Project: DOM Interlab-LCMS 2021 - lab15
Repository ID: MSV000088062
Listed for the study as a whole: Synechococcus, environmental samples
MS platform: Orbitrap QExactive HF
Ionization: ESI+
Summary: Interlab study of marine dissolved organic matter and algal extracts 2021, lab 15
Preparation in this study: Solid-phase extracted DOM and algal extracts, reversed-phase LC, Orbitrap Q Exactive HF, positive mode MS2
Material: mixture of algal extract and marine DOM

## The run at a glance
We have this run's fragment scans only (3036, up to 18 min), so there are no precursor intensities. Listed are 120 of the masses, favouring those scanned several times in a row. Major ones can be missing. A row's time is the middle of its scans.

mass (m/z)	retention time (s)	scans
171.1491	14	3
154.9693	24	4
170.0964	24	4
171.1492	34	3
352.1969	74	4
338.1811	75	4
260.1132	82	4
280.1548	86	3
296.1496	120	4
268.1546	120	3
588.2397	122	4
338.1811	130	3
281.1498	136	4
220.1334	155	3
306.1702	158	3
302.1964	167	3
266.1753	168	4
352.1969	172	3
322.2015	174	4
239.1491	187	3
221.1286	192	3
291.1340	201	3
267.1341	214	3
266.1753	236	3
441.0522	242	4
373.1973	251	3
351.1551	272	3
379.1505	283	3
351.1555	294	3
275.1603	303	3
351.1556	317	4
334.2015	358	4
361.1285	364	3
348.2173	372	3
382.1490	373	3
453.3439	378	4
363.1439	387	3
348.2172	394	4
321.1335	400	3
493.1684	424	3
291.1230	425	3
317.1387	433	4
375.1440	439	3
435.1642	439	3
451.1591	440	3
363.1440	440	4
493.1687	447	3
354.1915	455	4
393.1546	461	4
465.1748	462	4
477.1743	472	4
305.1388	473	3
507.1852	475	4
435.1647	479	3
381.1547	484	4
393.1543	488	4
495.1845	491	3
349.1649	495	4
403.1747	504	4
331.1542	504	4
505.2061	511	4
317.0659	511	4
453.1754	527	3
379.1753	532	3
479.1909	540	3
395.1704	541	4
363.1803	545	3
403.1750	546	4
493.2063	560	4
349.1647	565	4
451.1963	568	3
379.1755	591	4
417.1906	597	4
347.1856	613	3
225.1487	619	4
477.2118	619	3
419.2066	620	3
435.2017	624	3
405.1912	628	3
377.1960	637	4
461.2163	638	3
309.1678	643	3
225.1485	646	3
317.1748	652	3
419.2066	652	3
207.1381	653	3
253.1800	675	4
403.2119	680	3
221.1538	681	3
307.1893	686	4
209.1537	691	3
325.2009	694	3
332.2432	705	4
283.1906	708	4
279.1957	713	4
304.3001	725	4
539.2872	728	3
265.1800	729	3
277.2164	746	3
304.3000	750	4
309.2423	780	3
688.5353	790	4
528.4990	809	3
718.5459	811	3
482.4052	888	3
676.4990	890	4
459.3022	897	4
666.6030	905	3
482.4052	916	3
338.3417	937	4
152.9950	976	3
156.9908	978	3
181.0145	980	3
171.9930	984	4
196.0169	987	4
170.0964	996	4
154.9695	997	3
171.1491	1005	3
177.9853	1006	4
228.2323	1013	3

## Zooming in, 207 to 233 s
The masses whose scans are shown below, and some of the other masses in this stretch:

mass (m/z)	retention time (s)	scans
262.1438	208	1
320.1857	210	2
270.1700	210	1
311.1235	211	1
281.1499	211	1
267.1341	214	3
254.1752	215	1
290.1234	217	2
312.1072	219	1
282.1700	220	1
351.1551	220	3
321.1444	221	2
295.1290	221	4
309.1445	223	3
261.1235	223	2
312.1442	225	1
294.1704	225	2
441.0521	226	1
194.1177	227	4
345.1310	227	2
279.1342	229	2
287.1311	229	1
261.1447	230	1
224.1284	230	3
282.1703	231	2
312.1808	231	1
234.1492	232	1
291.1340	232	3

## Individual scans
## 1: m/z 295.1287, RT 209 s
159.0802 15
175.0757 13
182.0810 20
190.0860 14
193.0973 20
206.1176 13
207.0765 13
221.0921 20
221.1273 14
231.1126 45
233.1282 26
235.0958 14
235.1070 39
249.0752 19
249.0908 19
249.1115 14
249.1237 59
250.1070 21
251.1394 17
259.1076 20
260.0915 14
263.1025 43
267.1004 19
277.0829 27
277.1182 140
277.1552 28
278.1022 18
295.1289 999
Ion formula C14H19N2O5+; adduct and structure open. (p = 1.00).
Peak assignments:
- 295.1289 C14H19N2O5+ precursor
- 278.1022 C14H16NO5+ (loss of NH3)
- 277.1182 C14H17N2O4+ (loss of H2O)
- 263.1025 C13H15N2O4+ (loss of CH4O)
- 260.0915 C14H14NO4+ (loss of H2O + NH3)
- 259.1076 C14H15N2O3+ (loss of 2 H2O)
- 251.1394 C13H19N2O3+ (loss of CO2)
- 250.1070 C13H16NO4+ (loss of CH3NO)
- 249.1237 C13H17N2O3+ (loss of CH2O2)
- 233.1282 C13H17N2O2+ (loss of CH2O3)
- 231.1126 C13H15N2O2+ (loss of CH2O2 + H2O)
- 221.0921 C11H13N2O3+ (loss of C3H6O2)
- 207.0765 C10H11N2O3+ (loss of C4H8O2)
- 206.1176 C12H16NO2+ (loss of C2H3NO3)
- 193.0973 C10H13N2O2+
- 190.0860 C11H12NO2+
- 182.0810 C9H12NO3+
- 175.0757 C11H11O2+
- 159.0802 C11H11O+

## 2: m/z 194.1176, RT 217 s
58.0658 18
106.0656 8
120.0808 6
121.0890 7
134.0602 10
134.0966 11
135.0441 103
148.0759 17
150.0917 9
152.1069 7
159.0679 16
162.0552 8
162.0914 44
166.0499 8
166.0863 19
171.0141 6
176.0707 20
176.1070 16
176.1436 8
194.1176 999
Ion formula C11H16NO2+; adduct and structure open. (p = 0.96).
Peak assignments:
- 194.1176 C11H16NO2+ precursor
- 176.1070 C11H14NO+ (loss of H2O)
- 166.0863 C9H12NO2+ (loss of C2H4)
- 162.0914 C10H12NO+ (loss of CH4O)
- 152.1069 C9H14NO+ (loss of C2H2O)
- 150.0917 C9H12NO+ (loss of C2H4O)
- 148.0759 C9H10NO+ (loss of C2H6O)
- 135.0441 C8H7O2+ (loss of C3H9N)
- 134.0966 C9H12N+ (loss of C2H4O2)
- 134.0602 C8H8NO+ (loss of C3H8O)
- 120.0808 C8H10N+ (loss of C3H6O2)
- 106.0656 C7H8N+ (loss of C4H8O2)
- 58.0658 C3H8N+

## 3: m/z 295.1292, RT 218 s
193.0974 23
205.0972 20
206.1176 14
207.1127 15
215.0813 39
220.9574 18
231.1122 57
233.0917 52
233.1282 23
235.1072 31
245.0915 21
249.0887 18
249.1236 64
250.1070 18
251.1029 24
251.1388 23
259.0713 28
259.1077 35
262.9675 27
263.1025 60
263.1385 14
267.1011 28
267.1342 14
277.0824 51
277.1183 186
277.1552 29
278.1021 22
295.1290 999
Ion formula C14H19N2O5+; adduct and structure open. (p = 1.00).
Peak assignments:
- 295.1290 C14H19N2O5+ precursor
- 278.1021 C14H16NO5+ (loss of NH3)
- 277.1183 C14H17N2O4+ (loss of H2O)
- 267.1342 C13H19N2O4+ (loss of CO)
- 263.1025 C13H15N2O4+ (loss of CH4O)
- 259.1077 C14H15N2O3+ (loss of 2 H2O)
- 251.1388 C13H19N2O3+ (loss of CO2)
- 251.1029 C12H15N2O4+ (loss of C2H4O)
- 250.1070 C13H16NO4+ (loss of CH3NO)
- 249.1236 C13H17N2O3+ (loss of CH2O2)
- 233.1282 C13H17N2O2+ (loss of CH2O3)
- 233.0917 C12H13N2O3+ (loss of C2H6O2)
- 215.0813 C12H11N2O2+
- 207.1127 C11H15N2O2+ (loss of C3H4O3)
- 206.1176 C12H16NO2+ (loss of C2H3NO3)
- 205.0972 C11H13N2O2+ (loss of C3H6O3)
- 193.0974 C10H13N2O2+

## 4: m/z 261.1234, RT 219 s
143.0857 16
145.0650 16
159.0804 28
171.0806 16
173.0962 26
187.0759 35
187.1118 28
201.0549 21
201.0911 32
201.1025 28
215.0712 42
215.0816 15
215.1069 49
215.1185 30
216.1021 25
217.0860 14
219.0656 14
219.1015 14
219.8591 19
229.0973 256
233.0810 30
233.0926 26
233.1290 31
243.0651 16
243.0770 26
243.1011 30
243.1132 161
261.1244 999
Ion formula C14H17N2O3+; adduct and structure open. (p = 0.99).
Peak assignments:
- 261.1244 C14H17N2O3+ precursor
- 243.1132 C14H15N2O2+ (loss of H2O)
- 233.1290 C13H17N2O2+ (loss of CO)
- 233.0926 C12H13N2O3+ (loss of C2H4)
- 229.0973 C13H13N2O2+ (loss of CH4O)
- 219.1015 C13H15O3+ (loss of CH2N2)
- 217.0860 C13H13O3+ (loss of CH4N2)
- 216.1021 C13H14NO2+ (loss of CH3NO)
- 215.1185 C13H15N2O+ (loss of CH2O2)
- 215.0816 C12H11N2O2+ (loss of C2H6O)
- 215.0712 C13H11O3+ (loss of CH6N2)
- 201.1025 C12H13N2O+ (loss of C2H4O2)
- 201.0911 C13H13O2+ (loss of CH4N2O)
- 201.0549 C12H9O3+ (loss of C2H8N2)
- 187.1118 C13H15O+ (loss of CH2N2O2)
- 187.0759 C12H11O2+ (loss of C2H6N2O)
- 173.0962 C12H13O+ (loss of C2H4N2O2)
- 171.0806 C12H11O+ (loss of C2H6N2O2)
- 159.0804 C11H11O+
- 145.0650 C10H9O+
- 143.0857 C11H11+

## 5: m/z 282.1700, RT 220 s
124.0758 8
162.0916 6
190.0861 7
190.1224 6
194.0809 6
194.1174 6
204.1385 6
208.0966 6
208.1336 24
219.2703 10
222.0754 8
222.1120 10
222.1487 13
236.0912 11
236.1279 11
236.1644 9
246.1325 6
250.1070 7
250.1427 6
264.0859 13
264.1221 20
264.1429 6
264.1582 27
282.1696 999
C15H24NO4+; most likely C15H23NO4 as [M+H]+. No structure assigned.

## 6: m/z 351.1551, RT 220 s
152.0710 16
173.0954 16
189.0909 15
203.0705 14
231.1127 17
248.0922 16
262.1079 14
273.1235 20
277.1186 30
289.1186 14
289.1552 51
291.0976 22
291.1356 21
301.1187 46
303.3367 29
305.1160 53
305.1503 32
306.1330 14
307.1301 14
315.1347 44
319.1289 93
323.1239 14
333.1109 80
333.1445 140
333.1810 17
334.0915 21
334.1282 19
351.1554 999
Best ion formula, uncertain: C17H23N2O6+. (p = 0.75).
Peak assignments:
- 351.1554 C17H23N2O6+ precursor
- 334.1282 C17H20NO6+ (loss of NH3)
- 333.1445 C17H21N2O5+ (loss of H2O)
- 323.1239 C15H19N2O6+ (loss of C2H4)
- 319.1289 C16H19N2O5+ (loss of CH4O)
- 315.1347 C17H19N2O4+ (loss of 2 H2O)
- 307.1301 C15H19N2O5+ (loss of C2H4O)
- 305.1503 C16H21N2O4+ (loss of CH2O2)
- 301.1187 C16H17N2O4+
- 291.1356 C15H19N2O4+ (loss of C2H4O2)
- 291.0976 C14H15N2O5+ (loss of C3H8O)
- 289.1552 C16H21N2O3+ (loss of CH2O3)
- 289.1186 C15H17N2O4+ (loss of C2H6O2)
- 277.1186 C14H17N2O4+ (loss of C3H6O2)
- 273.1235 C15H17N2O3+ (loss of C2H6O3)
- 262.1079 C14H16NO4+ (loss of C3H7NO2)
- 248.0922 C13H14NO4+
- 231.1127 C13H15N2O2+
- 203.0705 C12H11O3+
- 189.0909 C12H13O2+
- 152.0710 C8H10NO2+

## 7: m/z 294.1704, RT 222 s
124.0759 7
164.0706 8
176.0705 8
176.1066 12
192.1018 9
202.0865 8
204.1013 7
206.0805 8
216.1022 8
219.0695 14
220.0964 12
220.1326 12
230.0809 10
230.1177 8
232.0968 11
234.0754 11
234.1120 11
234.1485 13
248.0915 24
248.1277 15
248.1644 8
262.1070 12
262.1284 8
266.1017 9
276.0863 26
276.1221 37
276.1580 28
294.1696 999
Best ion formula, uncertain: C16H24NO4+.

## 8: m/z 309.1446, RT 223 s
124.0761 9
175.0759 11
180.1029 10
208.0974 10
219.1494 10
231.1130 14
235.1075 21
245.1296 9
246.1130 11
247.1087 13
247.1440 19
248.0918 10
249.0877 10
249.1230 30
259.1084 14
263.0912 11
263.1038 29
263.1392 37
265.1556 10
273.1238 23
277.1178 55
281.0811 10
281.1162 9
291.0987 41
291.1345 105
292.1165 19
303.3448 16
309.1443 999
Ion formula C15H21N2O5+; adduct and structure open. (p = 0.99).
Peak assignments:
- 309.1443 C15H21N2O5+ precursor
- 291.1345 C15H19N2O4+ (loss of H2O)
- 273.1238 C15H17N2O3+ (loss of 2 H2O)
- 265.1556 C14H21N2O3+ (loss of CO2)
- 263.1392 C14H19N2O3+ (loss of CH2O2)
- 263.1038 C13H15N2O4+ (loss of C2H6O)
- 263.0912 C14H15O5+ (loss of CH6N2)
- 259.1084 C14H15N2O3+
- 249.1230 C13H17N2O3+ (loss of C2H4O2)
- 249.0877 C12H13N2O4+ (loss of C3H8O)
- 248.0918 C13H14NO4+ (loss of C2H7NO)
- 247.1440 C14H19N2O2+ (loss of CH2O3)
- 247.1087 C13H15N2O3+ (loss of C2H6O2)
- 246.1130 C14H16NO3+ (loss of CH5NO2)
- 245.1296 C14H17N2O2+ (loss of CH2O2 + H2O)
- 235.1075 C12H15N2O3+ (loss of C3H6O2)
- 231.1130 C13H15N2O2+ (loss of C2H6O3)
- 219.1494 C13H19N2O+ (loss of C2H2O4)
- 208.0974 C11H14NO3+
- 180.1029 C10H14NO2+
- 175.0759 C11H11O2+
- 124.0761 C7H10NO+

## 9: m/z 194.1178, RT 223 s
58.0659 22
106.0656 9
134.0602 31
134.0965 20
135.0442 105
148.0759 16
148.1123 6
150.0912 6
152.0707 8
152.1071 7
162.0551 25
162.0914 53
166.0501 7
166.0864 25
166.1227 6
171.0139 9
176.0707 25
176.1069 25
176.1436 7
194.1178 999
Ion formula C11H16NO2+; adduct and structure open. (p = 1.00).
Peak assignments:
- 194.1178 C11H16NO2+ precursor
- 176.1069 C11H14NO+ (loss of H2O)
- 166.1227 C10H16NO+ (loss of CO)
- 166.0864 C9H12NO2+ (loss of C2H4)
- 162.0914 C10H12NO+ (loss of CH4O)
- 152.1071 C9H14NO+ (loss of C2H2O)
- 152.0707 C8H10NO2+ (loss of C3H6)
- 150.0912 C9H12NO+ (loss of C2H4O)
- 148.1123 C10H14N+ (loss of CH2O2)
- 148.0759 C9H10NO+ (loss of C2H6O)
- 135.0442 C8H7O2+ (loss of C3H9N)
- 134.0965 C9H12N+ (loss of C2H4O2)
- 134.0602 C8H8NO+ (loss of C3H8O)
- 106.0656 C7H8N+ (loss of C4H8O2)
- 58.0659 C3H8N+

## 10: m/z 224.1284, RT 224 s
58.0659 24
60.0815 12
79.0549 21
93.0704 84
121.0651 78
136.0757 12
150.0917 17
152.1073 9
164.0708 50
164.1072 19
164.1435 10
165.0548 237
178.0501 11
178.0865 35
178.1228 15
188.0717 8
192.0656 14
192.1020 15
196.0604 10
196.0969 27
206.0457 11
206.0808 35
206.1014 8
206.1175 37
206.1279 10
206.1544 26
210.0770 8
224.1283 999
Ion formula C12H18NO3+; adduct and structure open. (p = 1.00).
Peak assignments:
- 224.1283 C12H18NO3+ precursor
- 206.1175 C12H16NO2+ (loss of H2O)
- 196.0969 C10H14NO3+ (loss of C2H4)
- 192.1020 C11H14NO2+ (loss of CH4O)
- 178.1228 C11H16NO+ (loss of CH2O2)
- 178.0865 C10H12NO2+ (loss of C2H6O)
- 165.0548 C9H9O3+ (loss of C3H9N)
- 164.1072 C10H14NO+ (loss of C2H4O2)
- 164.0708 C9H10NO2+ (loss of C3H8O)
- 150.0917 C9H12NO+ (loss of C3H6O2)
- 136.0757 C8H10NO+ (loss of C4H8O2)
- 121.0651 C8H9O+
- 93.0704 C7H9+
- 79.0549 C6H7+
- 60.0815 C3H10N+
- 58.0659 C3H8N+

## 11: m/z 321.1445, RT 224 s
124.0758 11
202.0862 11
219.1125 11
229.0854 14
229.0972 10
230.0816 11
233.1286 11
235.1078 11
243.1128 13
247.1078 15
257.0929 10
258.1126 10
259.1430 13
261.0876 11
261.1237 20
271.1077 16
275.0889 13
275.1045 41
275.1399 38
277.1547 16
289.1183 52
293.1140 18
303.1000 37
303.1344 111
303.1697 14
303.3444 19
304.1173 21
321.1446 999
Ion formula C16H21N2O5+; adduct and structure open. (p = 0.95).
Peak assignments:
- 321.1446 C16H21N2O5+ precursor
- 303.1344 C16H19N2O4+ (loss of H2O)
- 293.1140 C14H17N2O5+ (loss of C2H4)
- 289.1183 C15H17N2O4+ (loss of CH4O)
- 277.1547 C15H21N2O3+ (loss of CO2)
- 275.1399 C15H19N2O3+ (loss of CH2O2)
- 271.1077 C15H15N2O3+
- 261.1237 C14H17N2O3+ (loss of C2H4O2)
- 261.0876 C13H13N2O4+ (loss of C3H8O)
- 258.1126 C15H16NO3+ (loss of CH5NO2)
- 257.0929 C14H13N2O3+
- 247.1078 C13H15N2O3+ (loss of C3H6O2)
- 243.1128 C14H15N2O2+ (loss of C2H6O3)
- 235.1078 C12H15N2O3+ (loss of C4H6O2)
- 233.1286 C13H17N2O2+ (loss of C3H4O3)
- 230.0816 C13H12NO3+ (loss of C3H9NO2)
- 229.0972 C13H13N2O2+ (loss of C3H8O3)
- 219.1125 C12H15N2O2+
- 202.0862 C12H12NO2+
- 124.0758 C7H10NO+
Candidates for C16H20N2O5 [M+H]+, with the chance of each:
- COC1=C(C)C(=O)C2=C(C1=O)C(CO)C1(OC)C3C(CN21)N3C, p=6%
- CCOC1=C(C)C(=O)C2=C(C1=O)C(CO)C1(OC)C3NC3CN21, p=6%
- COC(=O)C1=C(C(=O)OC)C23CCCCN2C(=O)C12CCCN23, p=4%
- none of these, p=84%

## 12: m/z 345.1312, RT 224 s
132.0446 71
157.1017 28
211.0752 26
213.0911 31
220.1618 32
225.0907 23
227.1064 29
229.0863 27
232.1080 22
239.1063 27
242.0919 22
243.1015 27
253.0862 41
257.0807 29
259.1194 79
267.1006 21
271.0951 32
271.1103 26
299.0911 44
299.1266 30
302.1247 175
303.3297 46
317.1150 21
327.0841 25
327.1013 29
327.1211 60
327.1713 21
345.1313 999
Neutral losses: H2O to 327.1211, CH2O2 to 299.1266, C2H6O to 299.0911. Small ions: 157.1017 C12H13+.

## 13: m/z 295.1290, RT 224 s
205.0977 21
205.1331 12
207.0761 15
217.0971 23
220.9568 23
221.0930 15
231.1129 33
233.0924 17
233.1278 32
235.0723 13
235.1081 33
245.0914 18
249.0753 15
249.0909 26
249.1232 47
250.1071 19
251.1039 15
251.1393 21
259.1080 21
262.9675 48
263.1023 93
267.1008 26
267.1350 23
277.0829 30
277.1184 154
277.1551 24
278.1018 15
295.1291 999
Ion formula C14H19N2O5+; adduct and structure open. (p = 0.95).
Peak assignments:
- 295.1291 C14H19N2O5+ precursor
- 277.1184 C14H17N2O4+ (loss of H2O)
- 267.1350 C13H19N2O4+ (loss of CO)
- 259.1080 C14H15N2O3+ (loss of 2 H2O)
- 251.1393 C13H19N2O3+ (loss of CO2)
- 251.1039 C12H15N2O4+ (loss of C2H4O)
- 250.1071 C13H16NO4+ (loss of CH3NO)
- 249.1232 C13H17N2O3+ (loss of CH2O2)
- 235.1081 C12H15N2O3+ (loss of C2H4O2)
- 235.0723 C11H11N2O4+ (loss of C3H8O)
- 233.0924 C12H13N2O3+ (loss of C2H6O2)
- 231.1129 C13H15N2O2+ (loss of CH2O2 + H2O)
- 221.0930 C11H13N2O3+ (loss of C3H6O2)
- 217.0971 C12H13N2O2+ (loss of C2H6O3)
- 207.0761 C10H11N2O3+ (loss of C4H8O2)
- 205.1331 C12H17N2O+ (loss of C2H2O4)
- 205.0977 C11H13N2O2+ (loss of C3H6O3)

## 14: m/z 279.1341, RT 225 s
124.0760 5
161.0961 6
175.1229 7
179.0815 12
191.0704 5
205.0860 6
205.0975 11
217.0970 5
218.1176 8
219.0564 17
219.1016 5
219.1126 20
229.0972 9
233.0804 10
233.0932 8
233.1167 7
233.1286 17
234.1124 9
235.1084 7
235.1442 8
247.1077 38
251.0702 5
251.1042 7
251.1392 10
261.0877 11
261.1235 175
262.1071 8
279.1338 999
Best ion formula, uncertain: C14H19N2O4+. (p = 0.90).
Peak assignments:
- 279.1338 C14H19N2O4+ precursor
- 262.1071 C14H16NO4+ (loss of NH3)
- 261.1235 C14H17N2O3+ (loss of H2O)
- 251.1392 C13H19N2O3+ (loss of CO)
- 251.1042 C12H15N2O4+ (loss of C2H4)
- 247.1077 C13H15N2O3+ (loss of CH4O)
- 235.1442 C13H19N2O2+ (loss of CO2)
- 234.1124 C13H16NO3+ (loss of CH3NO)
- 233.1286 C13H17N2O2+ (loss of CH2O2)
- 233.0932 C12H13N2O3+ (loss of C2H6O)
- 229.0972 C13H13N2O2+
- 219.1126 C12H15N2O2+ (loss of C2H4O2)
- 218.1176 C13H16NO2+ (loss of CH3NO2)
- 205.0975 C11H13N2O2+ (loss of C3H6O2)
- 179.0815 C9H11N2O2+
- 175.1229 C11H15N2+

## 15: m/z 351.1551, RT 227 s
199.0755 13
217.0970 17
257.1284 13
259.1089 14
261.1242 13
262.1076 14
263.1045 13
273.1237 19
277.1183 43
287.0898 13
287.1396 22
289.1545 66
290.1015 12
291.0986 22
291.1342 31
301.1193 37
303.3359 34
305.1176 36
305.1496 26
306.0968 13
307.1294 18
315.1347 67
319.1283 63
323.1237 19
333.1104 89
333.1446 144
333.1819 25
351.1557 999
C17H23N2O6+; most likely C17H22N2O6 as [M+H]+. No structure assigned. (p = 0.75).
Peak assignments:
- 351.1557 C17H23N2O6+ precursor
- 333.1446 C17H21N2O5+ (loss of H2O)
- 323.1237 C15H19N2O6+ (loss of C2H4)
- 315.1347 C17H19N2O4+ (loss of 2 H2O)
- 307.1294 C15H19N2O5+ (loss of C2H4O)
- 306.0968 C15H16NO6+ (loss of C2H7N)
- 305.1496 C16H21N2O4+ (loss of CH2O2)
- 301.1193 C16H17N2O4+
- 291.1342 C15H19N2O4+ (loss of C2H4O2)
- 291.0986 C14H15N2O5+ (loss of C3H8O)
- 289.1545 C16H21N2O3+ (loss of CH2O3)
- 287.1396 C16H19N2O3+ (loss of CH2O2 + H2O)
- 277.1183 C14H17N2O4+ (loss of C3H6O2)
- 273.1237 C15H17N2O3+ (loss of C2H6O3)
- 262.1076 C14H16NO4+ (loss of C3H7NO2)
- 261.1242 C14H17N2O3+ (loss of C3H6O3)
- 259.1089 C14H15N2O3+ (loss of C3H8O3)
- 257.1284 C15H17N2O2+ (loss of C2H6O4)
- 217.0970 C12H13N2O2+
- 199.0755 C13H11O2+

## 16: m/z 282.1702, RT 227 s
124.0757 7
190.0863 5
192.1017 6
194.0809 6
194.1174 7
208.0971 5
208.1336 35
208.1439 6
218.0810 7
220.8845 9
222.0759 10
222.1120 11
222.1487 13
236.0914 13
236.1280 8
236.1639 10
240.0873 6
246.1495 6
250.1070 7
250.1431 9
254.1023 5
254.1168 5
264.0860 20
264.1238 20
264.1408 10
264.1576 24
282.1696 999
C15H24NO4+; most likely C15H23NO4 as [M+H]+. No structure assigned.

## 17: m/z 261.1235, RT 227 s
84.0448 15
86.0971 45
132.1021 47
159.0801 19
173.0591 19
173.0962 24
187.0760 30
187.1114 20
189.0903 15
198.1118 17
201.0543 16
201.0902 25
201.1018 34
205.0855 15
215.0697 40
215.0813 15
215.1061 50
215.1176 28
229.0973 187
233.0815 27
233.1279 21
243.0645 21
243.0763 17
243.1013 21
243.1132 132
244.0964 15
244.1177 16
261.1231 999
Ion formula C14H17N2O3+; adduct and structure open. (p = 0.99).
Peak assignments:
- 261.1231 C14H17N2O3+ precursor
- 243.1132 C14H15N2O2+ (loss of H2O)
- 229.0973 C13H13N2O2+ (loss of CH4O)
- 215.1176 C13H15N2O+ (loss of CH2O2)
- 215.0813 C12H11N2O2+ (loss of C2H6O)
- 205.0855 C12H13O3+ (loss of C2H4N2)
- 201.1018 C12H13N2O+ (loss of C2H4O2)
- 201.0543 C12H9O3+ (loss of C2H8N2)
- 187.1114 C13H15O+ (loss of CH2N2O2)
- 187.0760 C12H11O2+ (loss of C2H6N2O)
- 173.0962 C12H13O+ (loss of C2H4N2O2)
- 173.0591 C11H9O2+ (loss of C3H8N2O)
- 159.0801 C11H11O+
- 86.0971 C5H12N+
- 84.0448 C4H6NO+

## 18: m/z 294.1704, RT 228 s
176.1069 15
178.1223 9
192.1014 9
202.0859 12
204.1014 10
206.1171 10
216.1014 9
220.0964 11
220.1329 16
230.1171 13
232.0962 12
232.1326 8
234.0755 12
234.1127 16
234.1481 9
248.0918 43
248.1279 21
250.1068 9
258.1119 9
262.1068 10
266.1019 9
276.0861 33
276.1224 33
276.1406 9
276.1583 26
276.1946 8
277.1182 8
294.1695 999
Best ion formula, uncertain: C16H24NO4+.

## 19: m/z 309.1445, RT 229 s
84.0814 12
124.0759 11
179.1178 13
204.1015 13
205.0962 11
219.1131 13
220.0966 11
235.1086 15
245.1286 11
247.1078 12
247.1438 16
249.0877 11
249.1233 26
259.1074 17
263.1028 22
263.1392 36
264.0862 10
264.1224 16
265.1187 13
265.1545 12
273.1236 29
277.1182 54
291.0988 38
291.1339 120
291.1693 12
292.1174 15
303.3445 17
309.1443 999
Ion formula C15H21N2O5+; adduct and structure open. (p = 0.99).
Peak assignments:
- 309.1443 C15H21N2O5+ precursor
- 291.1339 C15H19N2O4+ (loss of H2O)
- 277.1182 C14H17N2O4+ (loss of CH4O)
- 273.1236 C15H17N2O3+ (loss of 2 H2O)
- 265.1545 C14H21N2O3+ (loss of CO2)
- 265.1187 C13H17N2O4+ (loss of C2H4O)
- 263.1392 C14H19N2O3+ (loss of CH2O2)
- 263.1028 C13H15N2O4+ (loss of C2H6O)
- 259.1074 C14H15N2O3+
- 249.1233 C13H17N2O3+ (loss of C2H4O2)
- 249.0877 C12H13N2O4+ (loss of C3H8O)
- 247.1438 C14H19N2O2+ (loss of CH2O3)
- 247.1078 C13H15N2O3+ (loss of C2H6O2)
- 245.1286 C14H17N2O2+ (loss of CH2O2 + H2O)
- 235.1086 C12H15N2O3+ (loss of C3H6O2)
- 220.0966 C12H14NO3+ (loss of C3H7NO2)
- 219.1131 C12H15N2O2+ (loss of C3H6O3)
- 204.1015 C12H14NO2+
- 179.1178 C10H15N2O+
- 124.0759 C7H10NO+
- 84.0814 C5H10N+

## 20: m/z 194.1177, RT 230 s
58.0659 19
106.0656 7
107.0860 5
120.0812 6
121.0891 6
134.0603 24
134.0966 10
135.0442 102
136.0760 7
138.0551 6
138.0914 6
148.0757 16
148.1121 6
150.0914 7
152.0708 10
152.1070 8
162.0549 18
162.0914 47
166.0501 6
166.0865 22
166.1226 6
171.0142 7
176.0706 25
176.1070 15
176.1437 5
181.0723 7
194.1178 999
C11H16NO2+; most likely C11H15NO2 as [M+H]+. No structure assigned. (p = 0.84).
Peak assignments:
- 194.1178 C11H16NO2+ precursor
- 176.1070 C11H14NO+ (loss of H2O)
- 166.1226 C10H16NO+ (loss of CO)
- 166.0865 C9H12NO2+ (loss of C2H4)
- 162.0914 C10H12NO+ (loss of CH4O)
- 152.1070 C9H14NO+ (loss of C2H2O)
- 152.0708 C8H10NO2+ (loss of C3H6)
- 150.0914 C9H12NO+ (loss of C2H4O)
- 148.1121 C10H14N+ (loss of CH2O2)
- 148.0757 C9H10NO+ (loss of C2H6O)
- 138.0914 C8H12NO+ (loss of C3H4O)
- 138.0551 C7H8NO2+ (loss of C4H8)
- 136.0760 C8H10NO+ (loss of C3H6O)
- 135.0442 C8H7O2+ (loss of C3H9N)
- 134.0966 C9H12N+ (loss of C2H4O2)
- 134.0603 C8H8NO+ (loss of C3H8O)
- 120.0812 C8H10N+ (loss of C3H6O2)
- 107.0860 C8H11+ (loss of C3H5NO2)
- 106.0656 C7H8N+ (loss of C4H8O2)
- 58.0659 C3H8N+

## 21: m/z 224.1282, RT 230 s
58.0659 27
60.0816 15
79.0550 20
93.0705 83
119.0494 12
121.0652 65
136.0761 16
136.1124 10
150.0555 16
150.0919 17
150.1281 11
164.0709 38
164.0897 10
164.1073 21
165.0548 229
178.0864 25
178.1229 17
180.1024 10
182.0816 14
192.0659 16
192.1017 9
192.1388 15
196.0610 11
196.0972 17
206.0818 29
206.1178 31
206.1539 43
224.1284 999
Ion formula C12H18NO3+; adduct and structure open. (p = 0.98).
Peak assignments:
- 224.1284 C12H18NO3+ precursor
- 206.1178 C12H16NO2+ (loss of H2O)
- 196.0972 C10H14NO3+ (loss of C2H4)
- 182.0816 C9H12NO3+ (loss of C3H6)
- 180.1024 C10H14NO2+ (loss of C2H4O)
- 178.1229 C11H16NO+ (loss of CH2O2)
- 178.0864 C10H12NO2+ (loss of C2H6O)
- 165.0548 C9H9O3+ (loss of C3H9N)
- 164.1073 C10H14NO+ (loss of C2H4O2)
- 164.0709 C9H10NO2+ (loss of C3H8O)
- 150.1281 C10H16N+ (loss of C2H2O3)
- 150.0919 C9H12NO+ (loss of C3H6O2)
- 150.0555 C8H8NO2+ (loss of C4H10O)
- 136.1124 C9H14N+ (loss of C3H4O3)
- 136.0761 C8H10NO+ (loss of C4H8O2)
- 121.0652 C8H9O+
- 119.0494 C8H7O+
- 93.0705 C7H9+
- 79.0550 C6H7+
- 60.0816 C3H10N+
- 58.0659 C3H8N+

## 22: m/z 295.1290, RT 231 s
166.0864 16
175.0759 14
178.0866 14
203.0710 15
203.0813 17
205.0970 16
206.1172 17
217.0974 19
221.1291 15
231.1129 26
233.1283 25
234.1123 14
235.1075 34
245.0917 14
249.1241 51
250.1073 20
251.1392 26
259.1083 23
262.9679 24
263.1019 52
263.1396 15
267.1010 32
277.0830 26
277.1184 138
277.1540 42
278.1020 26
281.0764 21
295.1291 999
Ion formula C14H19N2O5+; adduct and structure open. (p = 0.95).
Peak assignments:
- 295.1291 C14H19N2O5+ precursor
- 278.1020 C14H16NO5+ (loss of NH3)
- 277.1184 C14H17N2O4+ (loss of H2O)
- 259.1083 C14H15N2O3+ (loss of 2 H2O)
- 251.1392 C13H19N2O3+ (loss of CO2)
- 250.1073 C13H16NO4+ (loss of CH3NO)
- 249.1241 C13H17N2O3+ (loss of CH2O2)
- 245.0917 C13H13N2O3+
- 235.1075 C12H15N2O3+ (loss of C2H4O2)
- 234.1123 C13H16NO3+ (loss of CH3NO2)
- 233.1283 C13H17N2O2+ (loss of CH2O3)
- 231.1129 C13H15N2O2+ (loss of CH2O2 + H2O)
- 221.1291 C12H17N2O2+ (loss of C2H2O3)
- 217.0974 C12H13N2O2+ (loss of C2H6O3)
- 206.1172 C12H16NO2+ (loss of C2H3NO3)
- 205.0970 C11H13N2O2+ (loss of C3H6O3)
- 203.0813 C11H11N2O2+ (loss of C3H8O3)
- 203.0710 C12H11O3+ (loss of C2H8N2O2)
- 178.0866 C10H12NO2+
- 175.0759 C11H11O2+
- 166.0864 C9H12NO2+

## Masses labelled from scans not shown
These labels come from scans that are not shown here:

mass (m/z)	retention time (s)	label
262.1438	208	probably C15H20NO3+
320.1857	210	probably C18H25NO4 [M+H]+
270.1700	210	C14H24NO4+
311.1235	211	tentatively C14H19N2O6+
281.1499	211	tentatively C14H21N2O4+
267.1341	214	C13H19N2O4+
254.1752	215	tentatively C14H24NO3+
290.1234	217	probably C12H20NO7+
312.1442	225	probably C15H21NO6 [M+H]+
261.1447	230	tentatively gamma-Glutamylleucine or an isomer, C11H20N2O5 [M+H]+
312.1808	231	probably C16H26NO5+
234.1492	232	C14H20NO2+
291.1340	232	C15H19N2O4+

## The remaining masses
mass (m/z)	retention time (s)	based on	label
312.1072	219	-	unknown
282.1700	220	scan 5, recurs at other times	probably C15H23NO4 [M+H]+ (perhaps background, or a peak's tail)
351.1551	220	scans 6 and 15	probably C17H22N2O6 [M+H]+
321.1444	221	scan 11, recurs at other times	C16H21N2O5+ (perhaps background, or a peak's tail)
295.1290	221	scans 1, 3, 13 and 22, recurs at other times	C14H19N2O5+ (perhaps background, or a peak's tail)
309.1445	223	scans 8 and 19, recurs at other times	C15H21N2O5+ (perhaps background, or a peak's tail)
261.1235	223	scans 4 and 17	C14H17N2O3+
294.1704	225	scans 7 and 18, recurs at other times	tentatively C16H24NO4+ (perhaps background, or a peak's tail)
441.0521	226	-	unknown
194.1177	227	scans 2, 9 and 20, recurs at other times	probably C11H15NO2 [M+H]+ (perhaps background, or a peak's tail)
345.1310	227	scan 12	unknown
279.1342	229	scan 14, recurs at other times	tentatively C14H19N2O4+ (perhaps background, or a peak's tail)
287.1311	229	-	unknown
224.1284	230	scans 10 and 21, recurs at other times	C12H18NO3+ (perhaps background, or a peak's tail)
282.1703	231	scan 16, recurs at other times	probably C15H23NO4 [M+H]+ (perhaps background, or a peak's tail)